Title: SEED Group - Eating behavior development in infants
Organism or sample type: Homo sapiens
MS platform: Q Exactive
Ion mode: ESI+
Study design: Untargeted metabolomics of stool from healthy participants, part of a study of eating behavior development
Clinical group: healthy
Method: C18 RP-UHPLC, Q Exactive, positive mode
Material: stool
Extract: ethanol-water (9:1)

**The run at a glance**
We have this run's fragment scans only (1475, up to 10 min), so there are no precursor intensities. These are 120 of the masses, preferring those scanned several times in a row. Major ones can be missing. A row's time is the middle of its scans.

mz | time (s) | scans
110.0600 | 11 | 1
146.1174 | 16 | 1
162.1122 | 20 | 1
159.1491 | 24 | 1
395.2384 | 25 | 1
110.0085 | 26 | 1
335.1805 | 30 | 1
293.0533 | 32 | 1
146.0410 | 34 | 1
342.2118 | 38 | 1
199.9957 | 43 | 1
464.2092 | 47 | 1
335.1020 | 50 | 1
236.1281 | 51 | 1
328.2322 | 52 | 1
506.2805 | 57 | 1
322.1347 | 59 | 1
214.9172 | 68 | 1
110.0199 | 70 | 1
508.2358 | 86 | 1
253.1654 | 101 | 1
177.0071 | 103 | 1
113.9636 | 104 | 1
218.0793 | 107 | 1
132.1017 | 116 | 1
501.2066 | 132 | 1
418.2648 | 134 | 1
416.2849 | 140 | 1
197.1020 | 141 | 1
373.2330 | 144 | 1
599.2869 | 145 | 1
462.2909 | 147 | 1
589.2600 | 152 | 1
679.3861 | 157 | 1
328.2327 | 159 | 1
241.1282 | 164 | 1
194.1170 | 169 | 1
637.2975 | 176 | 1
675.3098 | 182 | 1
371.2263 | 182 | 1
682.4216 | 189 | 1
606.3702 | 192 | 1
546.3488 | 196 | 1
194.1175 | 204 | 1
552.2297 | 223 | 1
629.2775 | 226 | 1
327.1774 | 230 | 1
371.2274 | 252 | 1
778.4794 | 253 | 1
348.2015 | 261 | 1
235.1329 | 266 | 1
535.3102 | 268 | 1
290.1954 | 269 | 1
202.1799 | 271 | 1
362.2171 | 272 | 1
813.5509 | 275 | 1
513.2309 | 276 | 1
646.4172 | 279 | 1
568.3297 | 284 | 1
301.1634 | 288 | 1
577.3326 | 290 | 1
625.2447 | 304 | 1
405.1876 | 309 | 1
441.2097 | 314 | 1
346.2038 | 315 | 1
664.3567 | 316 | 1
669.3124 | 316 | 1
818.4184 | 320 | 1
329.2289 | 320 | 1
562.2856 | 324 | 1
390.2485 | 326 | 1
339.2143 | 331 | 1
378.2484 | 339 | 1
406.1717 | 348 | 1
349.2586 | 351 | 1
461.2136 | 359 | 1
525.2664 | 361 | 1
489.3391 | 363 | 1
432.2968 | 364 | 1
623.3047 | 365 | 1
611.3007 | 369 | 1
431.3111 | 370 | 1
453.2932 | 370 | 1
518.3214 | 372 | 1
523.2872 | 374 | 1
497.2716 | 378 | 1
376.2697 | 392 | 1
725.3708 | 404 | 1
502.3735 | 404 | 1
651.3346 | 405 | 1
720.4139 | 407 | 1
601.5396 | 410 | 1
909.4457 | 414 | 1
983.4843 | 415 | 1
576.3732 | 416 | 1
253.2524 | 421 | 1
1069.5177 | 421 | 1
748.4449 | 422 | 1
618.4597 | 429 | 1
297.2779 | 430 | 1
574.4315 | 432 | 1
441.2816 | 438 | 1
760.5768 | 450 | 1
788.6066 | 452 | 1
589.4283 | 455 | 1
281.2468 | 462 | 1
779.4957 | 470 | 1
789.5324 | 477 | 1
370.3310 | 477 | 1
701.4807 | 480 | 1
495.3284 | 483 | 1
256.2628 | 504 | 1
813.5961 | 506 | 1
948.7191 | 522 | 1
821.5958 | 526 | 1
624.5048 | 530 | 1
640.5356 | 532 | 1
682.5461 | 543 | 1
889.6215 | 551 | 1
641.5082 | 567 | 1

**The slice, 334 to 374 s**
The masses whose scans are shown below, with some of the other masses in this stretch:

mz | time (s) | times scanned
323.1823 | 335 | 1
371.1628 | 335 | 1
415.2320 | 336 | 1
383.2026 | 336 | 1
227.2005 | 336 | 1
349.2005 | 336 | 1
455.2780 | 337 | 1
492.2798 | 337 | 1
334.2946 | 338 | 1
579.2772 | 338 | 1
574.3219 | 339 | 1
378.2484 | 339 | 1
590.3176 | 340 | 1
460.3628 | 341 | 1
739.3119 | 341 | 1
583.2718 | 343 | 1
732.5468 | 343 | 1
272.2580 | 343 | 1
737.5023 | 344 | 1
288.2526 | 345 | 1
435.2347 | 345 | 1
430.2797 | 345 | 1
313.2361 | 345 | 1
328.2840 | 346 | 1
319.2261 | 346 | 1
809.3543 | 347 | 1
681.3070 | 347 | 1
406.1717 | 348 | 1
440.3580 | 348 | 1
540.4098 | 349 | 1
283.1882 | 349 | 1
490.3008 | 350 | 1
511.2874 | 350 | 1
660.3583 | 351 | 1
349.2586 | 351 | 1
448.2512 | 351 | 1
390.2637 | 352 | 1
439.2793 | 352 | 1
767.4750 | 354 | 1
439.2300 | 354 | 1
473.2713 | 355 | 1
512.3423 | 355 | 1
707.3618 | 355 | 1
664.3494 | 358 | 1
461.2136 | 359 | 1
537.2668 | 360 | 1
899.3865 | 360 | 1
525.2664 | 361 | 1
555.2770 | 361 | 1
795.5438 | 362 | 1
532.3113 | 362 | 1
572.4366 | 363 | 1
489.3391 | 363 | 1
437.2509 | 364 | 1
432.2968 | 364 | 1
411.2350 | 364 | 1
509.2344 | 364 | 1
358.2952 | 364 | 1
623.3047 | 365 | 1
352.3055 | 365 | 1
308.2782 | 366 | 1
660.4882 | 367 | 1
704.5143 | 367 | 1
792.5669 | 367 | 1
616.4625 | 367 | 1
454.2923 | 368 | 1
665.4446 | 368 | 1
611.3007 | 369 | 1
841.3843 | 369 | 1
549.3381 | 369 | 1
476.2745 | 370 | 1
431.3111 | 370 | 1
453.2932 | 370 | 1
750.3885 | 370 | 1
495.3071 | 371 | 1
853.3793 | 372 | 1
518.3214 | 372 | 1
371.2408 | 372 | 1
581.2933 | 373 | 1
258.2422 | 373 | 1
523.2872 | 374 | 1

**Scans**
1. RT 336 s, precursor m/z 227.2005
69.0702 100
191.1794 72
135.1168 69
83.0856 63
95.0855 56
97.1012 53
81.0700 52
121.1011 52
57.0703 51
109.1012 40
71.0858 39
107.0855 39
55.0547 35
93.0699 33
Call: The ion is C14H27O2+. Confidence 1.00.
Peak formulas, by exact mass: 55.0547: C4H7+; 57.0703: C4H9+; 69.0702: C5H9+; 71.0858: C5H11+; 81.0700: C6H9+; 83.0856: C6H11+; 93.0699: C7H9+; 95.0855: C7H11+; 97.1012: C7H13+; 107.0855: C8H11+; 109.1012: C8H13+; 121.1011: C9H13+; 191.1794: C14H23+ (2 H2O lost)

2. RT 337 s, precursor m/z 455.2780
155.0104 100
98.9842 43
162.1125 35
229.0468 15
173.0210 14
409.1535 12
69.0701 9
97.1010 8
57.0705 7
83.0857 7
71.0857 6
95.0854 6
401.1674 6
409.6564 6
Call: Likely formula C21H43O8P ([M+H]+, ion C21H44O8P+). Confidence 0.93. Class: Glycerophospholipids.
Peak formulas, by exact mass: 57.0705: C4H9+; 69.0701: C5H9+; 71.0857: C5H11+; 83.0857: C6H11+; 95.0854: C7H11+; 97.1010: C7H13+; 98.9842: H4O4P+; 155.0104: C3H8O5P+; 173.0210: C3H10O6P+; 229.0468: C6H14O7P+

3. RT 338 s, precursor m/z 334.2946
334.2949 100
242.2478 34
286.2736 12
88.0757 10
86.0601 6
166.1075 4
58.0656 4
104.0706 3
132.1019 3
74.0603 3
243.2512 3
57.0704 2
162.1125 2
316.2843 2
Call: The ion is C18H40NO4+. Confidence 0.99. Class: Organonitrogen compounds.
Peak formulas, by exact mass: 57.0704: C4H9+; 58.0656: C3H8N+; 74.0603: C3H8NO+; 86.0601: C4H8NO+; 88.0757: C4H10NO+; 104.0706: C4H10NO2+; 132.1019: C6H14NO2+; 162.1125: C7H16NO3+; 166.1075: C6H16NO4+; 242.2478: C15H32NO+ (C3H8O3 lost); 286.2736: C17H36NO2+ (CH4O2 lost); 316.2843: C18H38NO3+ (H2O lost); 334.2949: C18H40NO4+ precursor

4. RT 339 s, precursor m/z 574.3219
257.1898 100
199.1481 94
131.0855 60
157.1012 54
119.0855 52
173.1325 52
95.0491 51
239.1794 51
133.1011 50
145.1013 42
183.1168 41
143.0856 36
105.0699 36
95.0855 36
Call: Likely formula C28H44O11 ([M+NH4]+, ion C28H48NO11+). Confidence 0.91.
Peak formulas, by exact mass: 95.0491: C6H7O+; 95.0855: C7H11+; 105.0699: C8H9+; 119.0855: C9H11+; 131.0855: C10H11+; 143.0856: C11H11+; 145.1013: C11H13+; 157.1012: C12H13+; 173.1325: C13H17+; 183.1168: C14H15+; 199.1481: C15H19+; 239.1794: C18H23+; 257.1898: C18H25O+

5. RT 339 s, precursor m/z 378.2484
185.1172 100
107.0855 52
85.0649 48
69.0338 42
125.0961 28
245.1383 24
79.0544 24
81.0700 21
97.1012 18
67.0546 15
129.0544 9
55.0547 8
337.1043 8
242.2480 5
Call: Likely formula C18H32O7 ([M+NH4]+, ion C18H36NO7+). Confidence 0.99.
Peak formulas, by exact mass: 55.0547: C4H7+; 67.0546: C5H7+; 69.0338: C4H5O+; 79.0544: C6H7+; 81.0700: C6H9+; 85.0649: C5H9O+; 97.1012: C7H13+; 107.0855: C8H11+; 125.0961: C8H13O+; 129.0544: C6H9O3+; 185.1172: C10H17O3+; 242.2480: C15H32NO+; 245.1383: C12H21O5+

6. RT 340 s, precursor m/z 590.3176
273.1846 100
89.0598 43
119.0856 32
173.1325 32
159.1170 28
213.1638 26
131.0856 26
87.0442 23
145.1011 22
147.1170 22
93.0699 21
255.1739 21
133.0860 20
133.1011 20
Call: Likely formula C28H44O12 ([M+NH4]+, ion C28H48NO12+). Confidence 0.97.
Peak formulas, by exact mass: 87.0442: C4H7O2+; 89.0598: C4H9O2+; 93.0699: C7H9+; 119.0856: C9H11+; 131.0856: C10H11+; 145.1011: C11H13+; 147.1170: C11H15+; 159.1170: C12H15+; 173.1325: C13H17+; 213.1638: C16H21+; 255.1739: C18H23O+; 273.1846: C18H25O2+

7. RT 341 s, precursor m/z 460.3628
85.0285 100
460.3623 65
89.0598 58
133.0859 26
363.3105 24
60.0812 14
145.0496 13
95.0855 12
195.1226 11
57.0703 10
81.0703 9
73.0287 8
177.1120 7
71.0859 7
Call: CAR 18:0;O2, C25H49NO6, [M+H]+; acylcarnitine by its class-specific fragments.
Peak formulas, by exact mass: 57.0703: C4H9+; 60.0812: C3H10N+; 71.0859: C5H11+; 73.0287: C3H5O2+; 81.0703: C6H9+; 85.0285: C4H5O2+; 95.0855: C7H11+; 145.0496: C6H9O4+; 195.1226: C8H19O5+; 363.3105: C20H43O5+ (C5H7NO lost); 460.3623: C25H50NO6+ precursor

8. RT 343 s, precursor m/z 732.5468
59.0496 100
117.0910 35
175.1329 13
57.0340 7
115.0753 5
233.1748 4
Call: Best structure, with high confidence: PPG (12), CC(O)COC(C)COC(C)COC(C)COC(C)COC(C)COC(C)COC(C)COC(C)COC(C)COC(C)COC(C)CO (C36H74O13, [M+NH4]+). Confidence 0.95. Class: Organooxygen compounds.
Peak formulas, by exact mass: 57.0340: C3H5O+; 59.0496: C3H7O+; 115.0753: C6H11O2+; 117.0910: C6H13O2+; 175.1329: C9H19O3+
Chance of each structure for C36H74O13 [M+NH4]+: PPG (12), CC(O)COC(C)COC(C)COC(C)COC(C)COC(C)COC(C)COC(C)COC(C)COC(C)COC(C)COC(C)CO: 0.95; not listed: 0.05

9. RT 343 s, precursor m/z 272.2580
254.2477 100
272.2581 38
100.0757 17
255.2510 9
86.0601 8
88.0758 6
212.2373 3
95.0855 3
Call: Level 3: related to the [M+H]+ ion of N-(10-hydroxy-10-methylundecyl)acetamide, CC(=O)NCCCCCCCCCC(C)(C)O, with +C2H4 (+28.0313 Da). Likely C16H33NO2, observed as [M+H]+. The formula is firmer than the structure.
Peak formulas, by exact mass: 88.0758: C4H10NO+; 100.0757: C5H10NO+; 212.2373: C14H30N+ (C2H4O2 lost); 254.2477: C16H32NO+ (H2O lost); 272.2581: C16H34NO2+ precursor

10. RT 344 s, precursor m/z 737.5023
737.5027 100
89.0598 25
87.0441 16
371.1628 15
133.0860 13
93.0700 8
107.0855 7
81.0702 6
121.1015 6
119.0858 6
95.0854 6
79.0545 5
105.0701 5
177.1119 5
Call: Elutes with scan 8, and the two masses fit one molecule, C36H74O13, as [M+NH4]+ there and [M+Na]+ here. Likely PPG (12), CC(O)COC(C)COC(C)COC(C)COC(C)COC(C)COC(C)COC(C)COC(C)COC(C)COC(C)COC(C)CO (C36H74O13, [M+Na]+). Confidence 0.76. Class: Organooxygen compounds. Another ion of the same compound would help confirm this.
Peak formulas, by exact mass: 79.0545: C6H7+; 81.0702: C6H9+; 87.0441: C4H7O2+; 89.0598: C4H9O2+ from *COC(C)CO; 93.0700: C7H9+; 95.0854: C7H11+; 105.0701: C8H9+; 107.0855: C8H11+; 119.0858: C9H11+; 121.1015: C9H13+; 177.1119: C8H17O4+; 737.5027: C36H74NaO13+ precursor

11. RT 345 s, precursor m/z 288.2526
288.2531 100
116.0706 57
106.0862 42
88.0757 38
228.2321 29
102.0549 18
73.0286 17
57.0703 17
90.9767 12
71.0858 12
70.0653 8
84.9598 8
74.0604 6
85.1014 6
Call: Likely formula C16H33NO3 ([M+H]+, ion C16H34NO3+). Confidence 0.74.
Peak formulas, by exact mass: 57.0703: C4H9+; 70.0653: C4H8N+; 71.0858: C5H11+; 73.0286: C3H5O2+; 74.0604: C3H8NO+; 85.1014: C6H13+; 88.0757: C4H10NO+; 102.0549: C4H8NO2+; 106.0862: C4H12NO2+; 116.0706: C5H10NO2+; 228.2321: C14H30NO+ (C2H4O2 lost); 288.2531: C16H34NO3+ precursor

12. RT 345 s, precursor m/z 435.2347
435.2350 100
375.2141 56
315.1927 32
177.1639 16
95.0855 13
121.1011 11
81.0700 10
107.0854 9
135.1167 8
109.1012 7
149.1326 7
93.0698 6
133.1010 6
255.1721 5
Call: Likely formula C22H36O7 ([M+Na]+, ion C22H36NaO7+). Confidence 0.98.
Peak formulas, by exact mass: 81.0700: C6H9+; 93.0698: C7H9+; 95.0855: C7H11+; 107.0854: C8H11+; 109.1012: C8H13+; 121.1011: C9H13+; 135.1167: C10H15+; 149.1326: C11H17+; 177.1639: C13H21+; 255.1721: C16H24NaO+; 315.1927: C18H28NaO3+; 375.2141: C20H32NaO5+ (C2H4O2 lost); 435.2350: C22H36NaO7+ precursor

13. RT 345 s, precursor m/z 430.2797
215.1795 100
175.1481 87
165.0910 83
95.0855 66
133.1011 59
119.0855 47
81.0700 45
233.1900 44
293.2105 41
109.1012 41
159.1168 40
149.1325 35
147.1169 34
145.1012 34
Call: Appears at about the same time as scan 12, and the two masses fit one molecule, C22H36O7, as [M+Na]+ there and [M+NH4]+ here. That would make the ion C22H40NO7+.
Peak formulas, by exact mass: 81.0700: C6H9+; 95.0855: C7H11+; 109.1012: C8H13+; 119.0855: C9H11+; 145.1012: C11H13+; 147.1169: C11H15+; 149.1325: C11H17+; 159.1168: C12H15+; 165.0910: C10H13O2+; 175.1481: C13H19+; 215.1795: C16H23+; 233.1900: C16H25O+; 293.2105: C18H29O3+

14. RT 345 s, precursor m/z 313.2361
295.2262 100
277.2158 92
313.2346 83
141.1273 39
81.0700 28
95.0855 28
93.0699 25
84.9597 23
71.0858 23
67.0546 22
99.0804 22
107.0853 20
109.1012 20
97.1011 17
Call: Level 3: related to the [M+H-H2O]+ ion of 8-hydroxy-8-(3-octyloxiran-2-yl)octanoic acid, CCCCCCCCC1OC1C(O)CCCCCCC(=O)O, with +O (+15.9949 Da). That gives C18H33O4+. The scaffold is a hypothesis.
Peak formulas, by exact mass: 67.0546: C5H7+; 71.0858: C5H11+; 81.0700: C6H9+; 93.0699: C7H9+; 95.0855: C7H11+; 97.1011: C7H13+; 99.0804: C6H11O+; 107.0853: C8H11+; 109.1012: C8H13+; 141.1273: C9H17O+; 277.2158: C18H29O2+ (2 H2O lost); 295.2262: C18H31O3+ (H2O lost); 313.2346: C18H33O4+ precursor

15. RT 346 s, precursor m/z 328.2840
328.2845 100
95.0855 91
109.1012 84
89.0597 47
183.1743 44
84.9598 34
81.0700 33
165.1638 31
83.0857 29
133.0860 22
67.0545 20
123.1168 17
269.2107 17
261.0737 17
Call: Likely formula C19H38NO3 ([M]+, ion C19H38NO3+). Confidence 0.71.
Peak formulas, by exact mass: 67.0545: C5H7+; 81.0700: C6H9+; 83.0857: C6H11+; 95.0855: C7H11+; 109.1012: C8H13+; 123.1168: C9H15+; 165.1638: C12H21+; 183.1743: C12H23O+; 269.2107: C16H29O3+ (C3H9N lost); 328.2845: C19H38NO3+ precursor

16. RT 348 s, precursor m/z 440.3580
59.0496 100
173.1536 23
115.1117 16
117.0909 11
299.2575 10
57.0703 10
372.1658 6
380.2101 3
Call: Likely formula C22H46O7 ([M+NH4]+, ion C22H50NO7+). Confidence 0.92. Class: Organooxygen compounds.
Peak formulas, by exact mass: 57.0703: C4H9+; 59.0496: C3H7O+; 115.1117: C7H15O+; 117.0909: C6H13O2+; 173.1536: C10H21O2+
Chance of each structure for C22H46O7 [M+NH4]+: CCCCOCC(C)OCC(C)OCC(C)OCC(C)OCC(C)OCC(C)O: 0.29; CCCCOC(C)COC(C)COC(C)COC(C)COC(C)COC(C)CO: 0.18; CC(C)COC(C)COC(C)COC(C)COC(C)COC(C)COC(C)CO: 0.04; not listed: 0.49

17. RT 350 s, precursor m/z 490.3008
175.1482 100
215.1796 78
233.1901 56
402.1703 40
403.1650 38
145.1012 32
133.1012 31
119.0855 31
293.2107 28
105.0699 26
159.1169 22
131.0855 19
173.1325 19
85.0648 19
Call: Likely formula C24H40O9 ([M+NH4]+, ion C24H44NO9+). Confidence 0.95.
Peak formulas, by exact mass: 85.0648: C5H9O+; 105.0699: C8H9+; 119.0855: C9H11+; 131.0855: C10H11+; 145.1012: C11H13+; 159.1169: C12H15+; 173.1325: C13H17+; 175.1482: C13H19+; 215.1796: C16H23+; 233.1901: C16H25O+; 293.2107: C18H29O3+

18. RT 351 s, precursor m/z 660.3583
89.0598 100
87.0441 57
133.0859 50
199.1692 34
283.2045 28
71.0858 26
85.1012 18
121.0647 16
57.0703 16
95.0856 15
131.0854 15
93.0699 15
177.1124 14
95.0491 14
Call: Likely formula C32H50O13 ([M+NH4]+, ion C32H54NO13+). Confidence 0.80.
Peak formulas, by exact mass: 57.0703: C4H9+; 71.0858: C5H11+; 85.1012: C6H13+; 87.0441: C4H7O2+; 89.0598: C4H9O2+; 93.0699: C7H9+; 95.0491: C6H7O+; 95.0856: C7H11+; 121.0647: C8H9O+; 131.0854: C10H11+; 177.1124: C8H17O4+; 199.1692: C12H23O2+; 283.2045: C20H27O+

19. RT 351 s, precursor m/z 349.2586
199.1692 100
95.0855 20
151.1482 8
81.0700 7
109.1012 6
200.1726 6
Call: Likely 2-[2-[2-(2-hydroxyethoxy)ethoxy]ethoxy]ethyl decanoate, CCCCCCCCCC(=O)OCCOCCOCCOCCO (C18H36O6, [M+H]+). Confidence 0.71. Class: Fatty Acyls.
Peak formulas, by exact mass: 81.0700: C6H9+; 95.0855: C7H11+; 109.1012: C8H13+; 151.1482: C11H19+; 199.1692: C12H23O2+ from *CCOC(=O)CCCCCCCCC
Chance of each structure for C18H36O6 [M+H]+: 2-[2-[2-(2-hydroxyethoxy)ethoxy]ethoxy]ethyl decanoate, CCCCCCCCCC(=O)OCCOCCOCCOCCO: 0.71; not listed: 0.29

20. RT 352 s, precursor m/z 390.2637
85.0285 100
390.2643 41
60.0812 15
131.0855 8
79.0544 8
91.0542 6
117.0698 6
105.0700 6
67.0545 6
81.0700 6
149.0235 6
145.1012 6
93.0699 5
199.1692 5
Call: The ion is C23H36NO4+. Confidence 0.99. Class: Fatty Acyls.
Peak formulas, by exact mass: 60.0812: C3H10N+; 67.0545: C5H7+; 79.0544: C6H7+; 81.0700: C6H9+; 85.0285: C4H5O2+; 91.0542: C7H7+; 93.0699: C7H9+; 105.0700: C8H9+; 117.0698: C9H9+; 131.0855: C10H11+; 145.1012: C11H13+; 149.0235: C8H5O3+; 199.1692: C12H23O2+; 390.2643: C23H36NO4+ precursor

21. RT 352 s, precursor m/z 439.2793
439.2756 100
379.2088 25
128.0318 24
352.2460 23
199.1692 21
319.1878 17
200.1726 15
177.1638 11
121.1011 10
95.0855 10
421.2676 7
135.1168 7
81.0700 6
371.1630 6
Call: Likely formula C21H40N2O6 ([M+Na]+, ion C21H40N2NaO6+). Confidence 0.93.
Peak formulas, by exact mass: 81.0700: C6H9+; 95.0855: C7H11+; 121.1011: C9H13+; 128.0318: C3H7NNaO3+; 135.1168: C10H15+; 177.1638: C13H21+; 199.1692: C12H23O2+; 352.2460: C18H35NNaO4+ (C3H5NO2 lost); 379.2088: C19H32NaO6+ (C2H8N2 lost); 421.2676: C21H38N2NaO5+ (H2O lost); 439.2756: C21H40N2NaO6+ precursor
Chance of each structure for C21H40N2O6 [M+Na]+: CCCCCCCCCCCCCC(O)CC(=O)NCC(=O)NC(CO)C(=O)O (in silico): 0.08; CC(C)CCCCCCCCCCC(O)CC(=O)NCC(=O)NC(CO)C(=O)O (in silico): 0.05; not listed: 0.87

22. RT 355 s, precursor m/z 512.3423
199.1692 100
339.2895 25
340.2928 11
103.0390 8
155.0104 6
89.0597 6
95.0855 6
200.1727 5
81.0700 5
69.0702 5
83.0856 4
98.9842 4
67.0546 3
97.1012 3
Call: Likely formula C24H46O10 ([M+NH4]+, ion C24H50NO10+). Confidence 0.94.
Peak formulas, by exact mass: 69.0702: C5H9+; 81.0700: C6H9+; 83.0856: C6H11+; 89.0597: C4H9O2+; 95.0855: C7H11+; 103.0390: C4H7O3+; 199.1692: C12H23O2+; 339.2895: C21H39O3+
Chance of each structure for C24H46O10 [M+NH4]+: CCCCCCCCCC(=O)OCCOCCOCCOCCOCCOCCOCC(=O)O: 0.13; CCCCCCCCCC(=O)OCCOCC(OCCO)C1OCC(OCCO)C1OCCO (in silico): 0.03; not listed: 0.84

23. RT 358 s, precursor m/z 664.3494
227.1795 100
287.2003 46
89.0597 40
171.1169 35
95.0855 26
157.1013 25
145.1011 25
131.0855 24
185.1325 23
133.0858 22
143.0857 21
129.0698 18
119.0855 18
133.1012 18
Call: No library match. Formula candidates: C38H50NO9+ 0.10. By mass alone: 171.1169 C13H15+, 157.1013 C12H13+, 145.1011 C11H13+, 143.0857 C11H11+, 131.0855 C10H11+, 129.0698 C10H9+, 119.0855 C9H11+, 95.0855 C7H11+, 89.0597 C4H9O2+. Possible markers: 89.0597 (polyethylene glycol unit).

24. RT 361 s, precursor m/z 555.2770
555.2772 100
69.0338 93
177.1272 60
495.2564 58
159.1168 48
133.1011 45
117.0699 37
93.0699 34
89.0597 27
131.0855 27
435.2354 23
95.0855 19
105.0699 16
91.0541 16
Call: The ion is C26H44NaO11+. Another ion of the same compound would help confirm this. Confidence 0.92.
Peak formulas, by exact mass: 69.0338: C4H5O+; 89.0597: C4H9O2+; 91.0541: C7H7+; 93.0699: C7H9+; 95.0855: C7H11+; 105.0699: C8H9+; 117.0699: C9H9+; 131.0855: C10H11+; 159.1168: C12H15+; 177.1272: C12H17O+; 495.2564: C24H40NaO9+ (C2H4O2 lost); 555.2772: C26H44NaO11+ precursor

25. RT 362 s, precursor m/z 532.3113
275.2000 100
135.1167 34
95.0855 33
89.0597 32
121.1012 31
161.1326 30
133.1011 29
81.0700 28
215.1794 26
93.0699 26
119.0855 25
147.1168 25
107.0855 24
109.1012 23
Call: Likely formula C26H42O10 ([M+NH4]+, ion C26H46NO10+). Confidence 0.93.
Peak formulas, by exact mass: 81.0700: C6H9+; 89.0597: C4H9O2+; 93.0699: C7H9+; 95.0855: C7H11+; 107.0855: C8H11+; 109.1012: C8H13+; 119.0855: C9H11+; 121.1012: C9H13+; 135.1167: C10H15+; 147.1168: C11H15+; 161.1326: C12H17+; 215.1794: C16H23+; 275.2000: C18H27O2+

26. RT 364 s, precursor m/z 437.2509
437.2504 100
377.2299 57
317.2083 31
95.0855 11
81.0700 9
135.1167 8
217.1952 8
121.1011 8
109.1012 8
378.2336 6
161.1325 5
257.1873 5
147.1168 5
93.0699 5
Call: Likely formula C22H38O7 ([M+Na]+, ion C22H38NaO7+). Confidence 0.97.
Peak formulas, by exact mass: 81.0700: C6H9+; 93.0699: C7H9+; 95.0855: C7H11+; 109.1012: C8H13+; 121.1011: C9H13+; 135.1167: C10H15+; 147.1168: C11H15+; 161.1325: C12H17+; 217.1952: C16H25+; 257.1873: C16H26NaO+; 317.2083: C18H30NaO3+; 377.2299: C20H34NaO5+ (C2H4O2 lost); 437.2504: C22H38NaO7+ precursor

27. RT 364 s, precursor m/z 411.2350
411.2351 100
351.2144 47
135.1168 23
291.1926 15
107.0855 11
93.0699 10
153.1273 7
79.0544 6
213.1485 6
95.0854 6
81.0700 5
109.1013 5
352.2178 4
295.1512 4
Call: Likely formula C20H36O7 ([M+Na]+, ion C20H36NaO7+). Confidence 0.99.
Peak formulas, by exact mass: 79.0544: C6H7+; 81.0700: C6H9+; 93.0699: C7H9+; 95.0854: C7H11+; 107.0855: C8H11+; 109.1013: C8H13+; 135.1168: C10H15+; 153.1273: C10H17O+; 213.1485: C12H21O3+; 291.1926: C16H28NaO3+; 295.1512: C14H24NaO5+; 351.2144: C18H32NaO5+ (C2H4O2 lost); 411.2351: C20H36NaO7+ precursor

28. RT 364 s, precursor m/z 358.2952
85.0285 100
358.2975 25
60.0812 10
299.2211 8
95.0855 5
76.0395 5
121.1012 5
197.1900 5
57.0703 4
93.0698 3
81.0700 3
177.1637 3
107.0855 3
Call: [M+H]+ of CAR 13:0, C20H39NO4 (rule-based lipid annotation).
Peak formulas, by exact mass: 60.0812: C3H10N+; 76.0395: C2H6NO2+; 85.0285: C4H5O2+; 95.0855: C7H11+; 121.1012: C9H13+; 197.1900: C13H25O+; 299.2211: C17H31O4+ (C3H9N lost); 358.2975: C20H40NO4+ precursor

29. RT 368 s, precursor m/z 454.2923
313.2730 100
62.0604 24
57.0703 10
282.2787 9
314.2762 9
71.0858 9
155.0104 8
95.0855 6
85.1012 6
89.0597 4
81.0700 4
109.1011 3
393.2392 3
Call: [M+H]+ of LPE 16:0, C21H44NO7P (rule-based lipid annotation). Branching and the place of the chain on the backbone are not determined.
Peak formulas, by exact mass: 57.0703: C4H9+; 62.0604: C2H8NO+; 71.0858: C5H11+; 85.1012: C6H13+; 89.0597: C4H9O2+; 95.0855: C7H11+; 155.0104: C3H8O5P+; 282.2787: C18H36NO+; 313.2730: C19H37O3+

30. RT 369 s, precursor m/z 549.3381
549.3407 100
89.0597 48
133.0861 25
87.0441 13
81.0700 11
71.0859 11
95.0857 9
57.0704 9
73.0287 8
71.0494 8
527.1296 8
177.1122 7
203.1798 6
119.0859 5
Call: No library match. Formula candidates: C26H49N2O10+ 0.28. By mass alone: 119.0859 C9H11+, 95.0857 C7H11+, 89.0597 C4H9O2+, 87.0441 C4H7O2+, 81.0700 C6H9+, 73.0287 C3H5O2+, 71.0859 C5H11+, 71.0494 C4H7O+, 57.0704 C4H9+. Possible markers: 89.0597 (polyethylene glycol unit).

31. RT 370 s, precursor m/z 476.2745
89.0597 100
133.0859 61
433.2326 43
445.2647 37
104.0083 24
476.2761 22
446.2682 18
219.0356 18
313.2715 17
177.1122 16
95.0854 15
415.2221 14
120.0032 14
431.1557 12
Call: Comes out with scan 29, and together they fit one molecule, C21H44NO7P, as [M+H]+ there and [M+Na]+ here. Likely the lipid LPE 16:0 (C21H44NO7P, [M+Na]+). A better scan would help confirm this. Confidence 0.76.
Peak formulas, by exact mass: 89.0597: C4H9O2+; 95.0854: C7H11+; 177.1122: C8H17O4+; 415.2221: C19H37NaO6P+ (C2H7NO lost); 433.2326: C19H39NaO7P+ (C2H5N lost); 476.2761: C21H44NNaO7P+ precursor

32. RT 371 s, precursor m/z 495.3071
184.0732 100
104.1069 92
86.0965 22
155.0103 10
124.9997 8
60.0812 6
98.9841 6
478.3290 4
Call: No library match. No confident formula. By mass alone: 104.1069 C5H14NO+, 86.0965 C5H12N+, 60.0812 C3H10N+. Possible markers: 104.1069 (choline).

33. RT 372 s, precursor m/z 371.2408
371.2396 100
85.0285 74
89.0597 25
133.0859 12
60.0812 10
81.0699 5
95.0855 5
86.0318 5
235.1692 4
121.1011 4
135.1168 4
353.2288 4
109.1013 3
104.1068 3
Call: Best ion formula, uncertain: C18H36NaO6+. Another ion of the same compound would help confirm this. Confidence 0.60.
Peak formulas, by exact mass: 81.0699: C6H9+; 85.0285: C4H5O2+; 89.0597: C4H9O2+; 95.0855: C7H11+; 109.1013: C8H13+; 121.1011: C9H13+; 135.1168: C10H15+; 235.1692: C15H23O2+; 353.2288: C18H34NaO5+ (H2O lost); 371.2396: C18H36NaO6+ precursor

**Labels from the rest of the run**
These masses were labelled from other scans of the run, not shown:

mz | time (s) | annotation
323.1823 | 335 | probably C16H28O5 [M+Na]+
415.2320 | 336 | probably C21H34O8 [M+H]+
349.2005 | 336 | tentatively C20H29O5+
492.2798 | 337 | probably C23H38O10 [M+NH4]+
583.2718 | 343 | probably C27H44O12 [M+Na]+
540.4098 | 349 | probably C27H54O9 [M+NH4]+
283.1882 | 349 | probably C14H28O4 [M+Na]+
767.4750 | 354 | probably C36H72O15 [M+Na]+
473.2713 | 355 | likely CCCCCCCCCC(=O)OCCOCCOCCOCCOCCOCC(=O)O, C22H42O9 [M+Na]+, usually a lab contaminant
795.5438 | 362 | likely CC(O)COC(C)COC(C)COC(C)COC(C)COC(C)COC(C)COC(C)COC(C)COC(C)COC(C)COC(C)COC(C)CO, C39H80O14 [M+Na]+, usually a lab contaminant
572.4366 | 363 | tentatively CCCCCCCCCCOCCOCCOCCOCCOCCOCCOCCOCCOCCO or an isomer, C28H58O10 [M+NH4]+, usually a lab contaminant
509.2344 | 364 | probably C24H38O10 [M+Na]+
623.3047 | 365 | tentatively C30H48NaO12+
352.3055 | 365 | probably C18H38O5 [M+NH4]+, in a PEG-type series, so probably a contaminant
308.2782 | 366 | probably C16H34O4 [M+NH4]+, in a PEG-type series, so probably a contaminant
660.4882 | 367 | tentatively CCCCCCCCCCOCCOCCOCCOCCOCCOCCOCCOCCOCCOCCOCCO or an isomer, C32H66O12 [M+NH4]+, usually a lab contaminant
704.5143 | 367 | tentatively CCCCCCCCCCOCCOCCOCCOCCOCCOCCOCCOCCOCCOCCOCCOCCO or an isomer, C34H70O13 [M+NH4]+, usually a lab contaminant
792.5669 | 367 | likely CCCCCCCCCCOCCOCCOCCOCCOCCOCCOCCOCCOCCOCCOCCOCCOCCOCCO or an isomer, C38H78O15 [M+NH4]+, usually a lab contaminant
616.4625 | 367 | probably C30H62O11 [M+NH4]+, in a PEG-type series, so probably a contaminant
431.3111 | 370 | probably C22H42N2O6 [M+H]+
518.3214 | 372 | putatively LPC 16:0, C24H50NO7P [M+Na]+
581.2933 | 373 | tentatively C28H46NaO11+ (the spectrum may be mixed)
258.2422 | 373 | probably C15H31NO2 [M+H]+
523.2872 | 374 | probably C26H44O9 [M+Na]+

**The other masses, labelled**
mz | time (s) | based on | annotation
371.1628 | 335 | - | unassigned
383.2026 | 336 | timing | probably [M+Na]+ of the molecule that gives 378.2484 (C18H32O7)
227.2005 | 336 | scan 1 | C14H27O2+
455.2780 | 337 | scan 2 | probably C21H43O8P [M+H]+
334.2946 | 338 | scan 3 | C18H40NO4+
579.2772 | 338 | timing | probably [M+Na]+ of the molecule that gives 574.3219 (C28H44O11)
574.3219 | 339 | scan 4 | probably C28H44O11 [M+NH4]+
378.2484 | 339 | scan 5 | probably C18H32O7 [M+NH4]+
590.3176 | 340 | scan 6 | probably C28H44O12 [M+NH4]+
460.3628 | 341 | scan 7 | CAR 18:0;O2, C25H49NO6 [M+H]+
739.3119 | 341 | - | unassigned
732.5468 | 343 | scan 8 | PPG (12), C36H74O13 [M+NH4]+, usually a lab contaminant
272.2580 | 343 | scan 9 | probably C16H33NO2 [M+H]+
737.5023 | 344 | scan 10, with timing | probably [M+Na]+ of the molecule that gives 732.5468 (PPG (12)), usually a lab contaminant
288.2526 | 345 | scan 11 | probably C16H33NO3 [M+H]+
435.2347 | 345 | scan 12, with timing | probably [M+Na]+ of the molecule that gives 430.2797 (C22H36O7)
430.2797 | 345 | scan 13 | probably C22H36O7 [M+NH4]+
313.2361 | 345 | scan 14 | C18H33O4+
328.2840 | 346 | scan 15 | probably C19H38NO3 [M]+
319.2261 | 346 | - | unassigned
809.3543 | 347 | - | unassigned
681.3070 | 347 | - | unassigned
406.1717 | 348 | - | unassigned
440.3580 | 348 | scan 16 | probably C22H46O7 [M+NH4]+, in a PEG-type series, so probably a contaminant
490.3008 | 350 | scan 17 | probably C24H40O9 [M+NH4]+
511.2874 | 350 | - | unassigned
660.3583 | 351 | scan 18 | probably C32H50O13 [M+NH4]+
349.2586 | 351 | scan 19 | likely 2-[2-[2-(2-hydroxyethoxy)ethoxy]ethoxy]ethyl decanoate, C18H36O6 [M+H]+, usually a lab contaminant
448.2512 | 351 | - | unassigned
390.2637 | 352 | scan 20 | C23H36NO4+
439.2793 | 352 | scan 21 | probably C21H40N2O6 [M+Na]+
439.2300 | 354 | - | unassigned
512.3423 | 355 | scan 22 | probably C24H46O10 [M+NH4]+
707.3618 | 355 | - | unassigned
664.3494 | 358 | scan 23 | unassigned
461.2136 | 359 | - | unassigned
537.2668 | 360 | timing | probably [M+Na]+ of the molecule that gives 532.3113 (C26H42O10)
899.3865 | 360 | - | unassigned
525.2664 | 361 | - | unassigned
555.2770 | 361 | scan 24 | probably C26H44NaO11+
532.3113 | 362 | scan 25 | probably C26H42O10 [M+NH4]+
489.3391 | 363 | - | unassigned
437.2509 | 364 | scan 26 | probably C22H38O7 [M+Na]+
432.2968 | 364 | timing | probably [M+NH4]+ of the molecule that gives 437.2509 (C22H38O7)
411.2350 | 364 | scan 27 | probably C20H36O7 [M+Na]+
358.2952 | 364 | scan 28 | CAR 13:0, C20H39NO4 [M+H]+
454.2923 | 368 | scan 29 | LPE 16:0, C21H44NO7P [M+H]+
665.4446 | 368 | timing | probably [M+Na]+ of the molecule that gives 660.4882 (tentatively CCCCCCCCCCOCCOCCOCCOCCOCCOCCOCCOCCOCCOCCOCCO or an isomer), usually a lab contaminant
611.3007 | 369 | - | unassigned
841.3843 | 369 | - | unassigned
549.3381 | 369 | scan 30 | unassigned
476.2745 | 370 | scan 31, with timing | probably [M+Na]+ of the molecule that gives 454.2923 (LPE 16:0)
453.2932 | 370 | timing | probably [M+Na]+ of the molecule that gives 431.3111 (C22H42N2O6)
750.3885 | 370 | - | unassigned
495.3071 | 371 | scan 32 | unassigned
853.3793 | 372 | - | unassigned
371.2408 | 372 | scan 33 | tentatively C18H36NaO6+

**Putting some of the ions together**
- At 339 s, 2 masses probably come from one molecule, C28H44O11: 574.3219 [M+NH4]+ and 579.2772 [M+Na]+.
- At 339 s, 2 masses probably come from one molecule, C18H32O7: 378.2484 [M+NH4]+ and 383.2026 [M+Na]+.
- At 343 s, 2 masses probably come from one molecule, PPG (12) (C36H74O13), usually a lab contaminant: 732.5468 [M+NH4]+ and 737.5023 [M+Na]+.
- At 345 s, 2 masses probably come from one molecule, C22H36O7: 430.2797 [M+NH4]+ and 435.2347 [M+Na]+.
- At 362 s, 2 masses probably come from one molecule, C26H42O10: 532.3113 [M+NH4]+ and 537.2668 [M+Na]+.
- At 364 s, 2 masses probably come from one molecule, C22H38O7: 437.2509 [M+Na]+ and 432.2968 [M+NH4]+.
- At 367 s, 2 masses probably come from one molecule, tentatively CCCCCCCCCCOCCOCCOCCOCCOCCOCCOCCOCCOCCOCCOCCO or an isomer (C32H66O12), usually a lab contaminant: 660.4882 [M+NH4]+ and 665.4446 [M+Na]+.
- At 368 s, 2 masses probably come from one molecule, LPE 16:0 (C21H44NO7P): 454.2923 [M+H]+ and 476.2745 [M+Na]+.
- At 370 s, 2 masses probably come from one molecule, C22H42N2O6: 431.3111 [M+H]+ and 453.2932 [M+Na]+.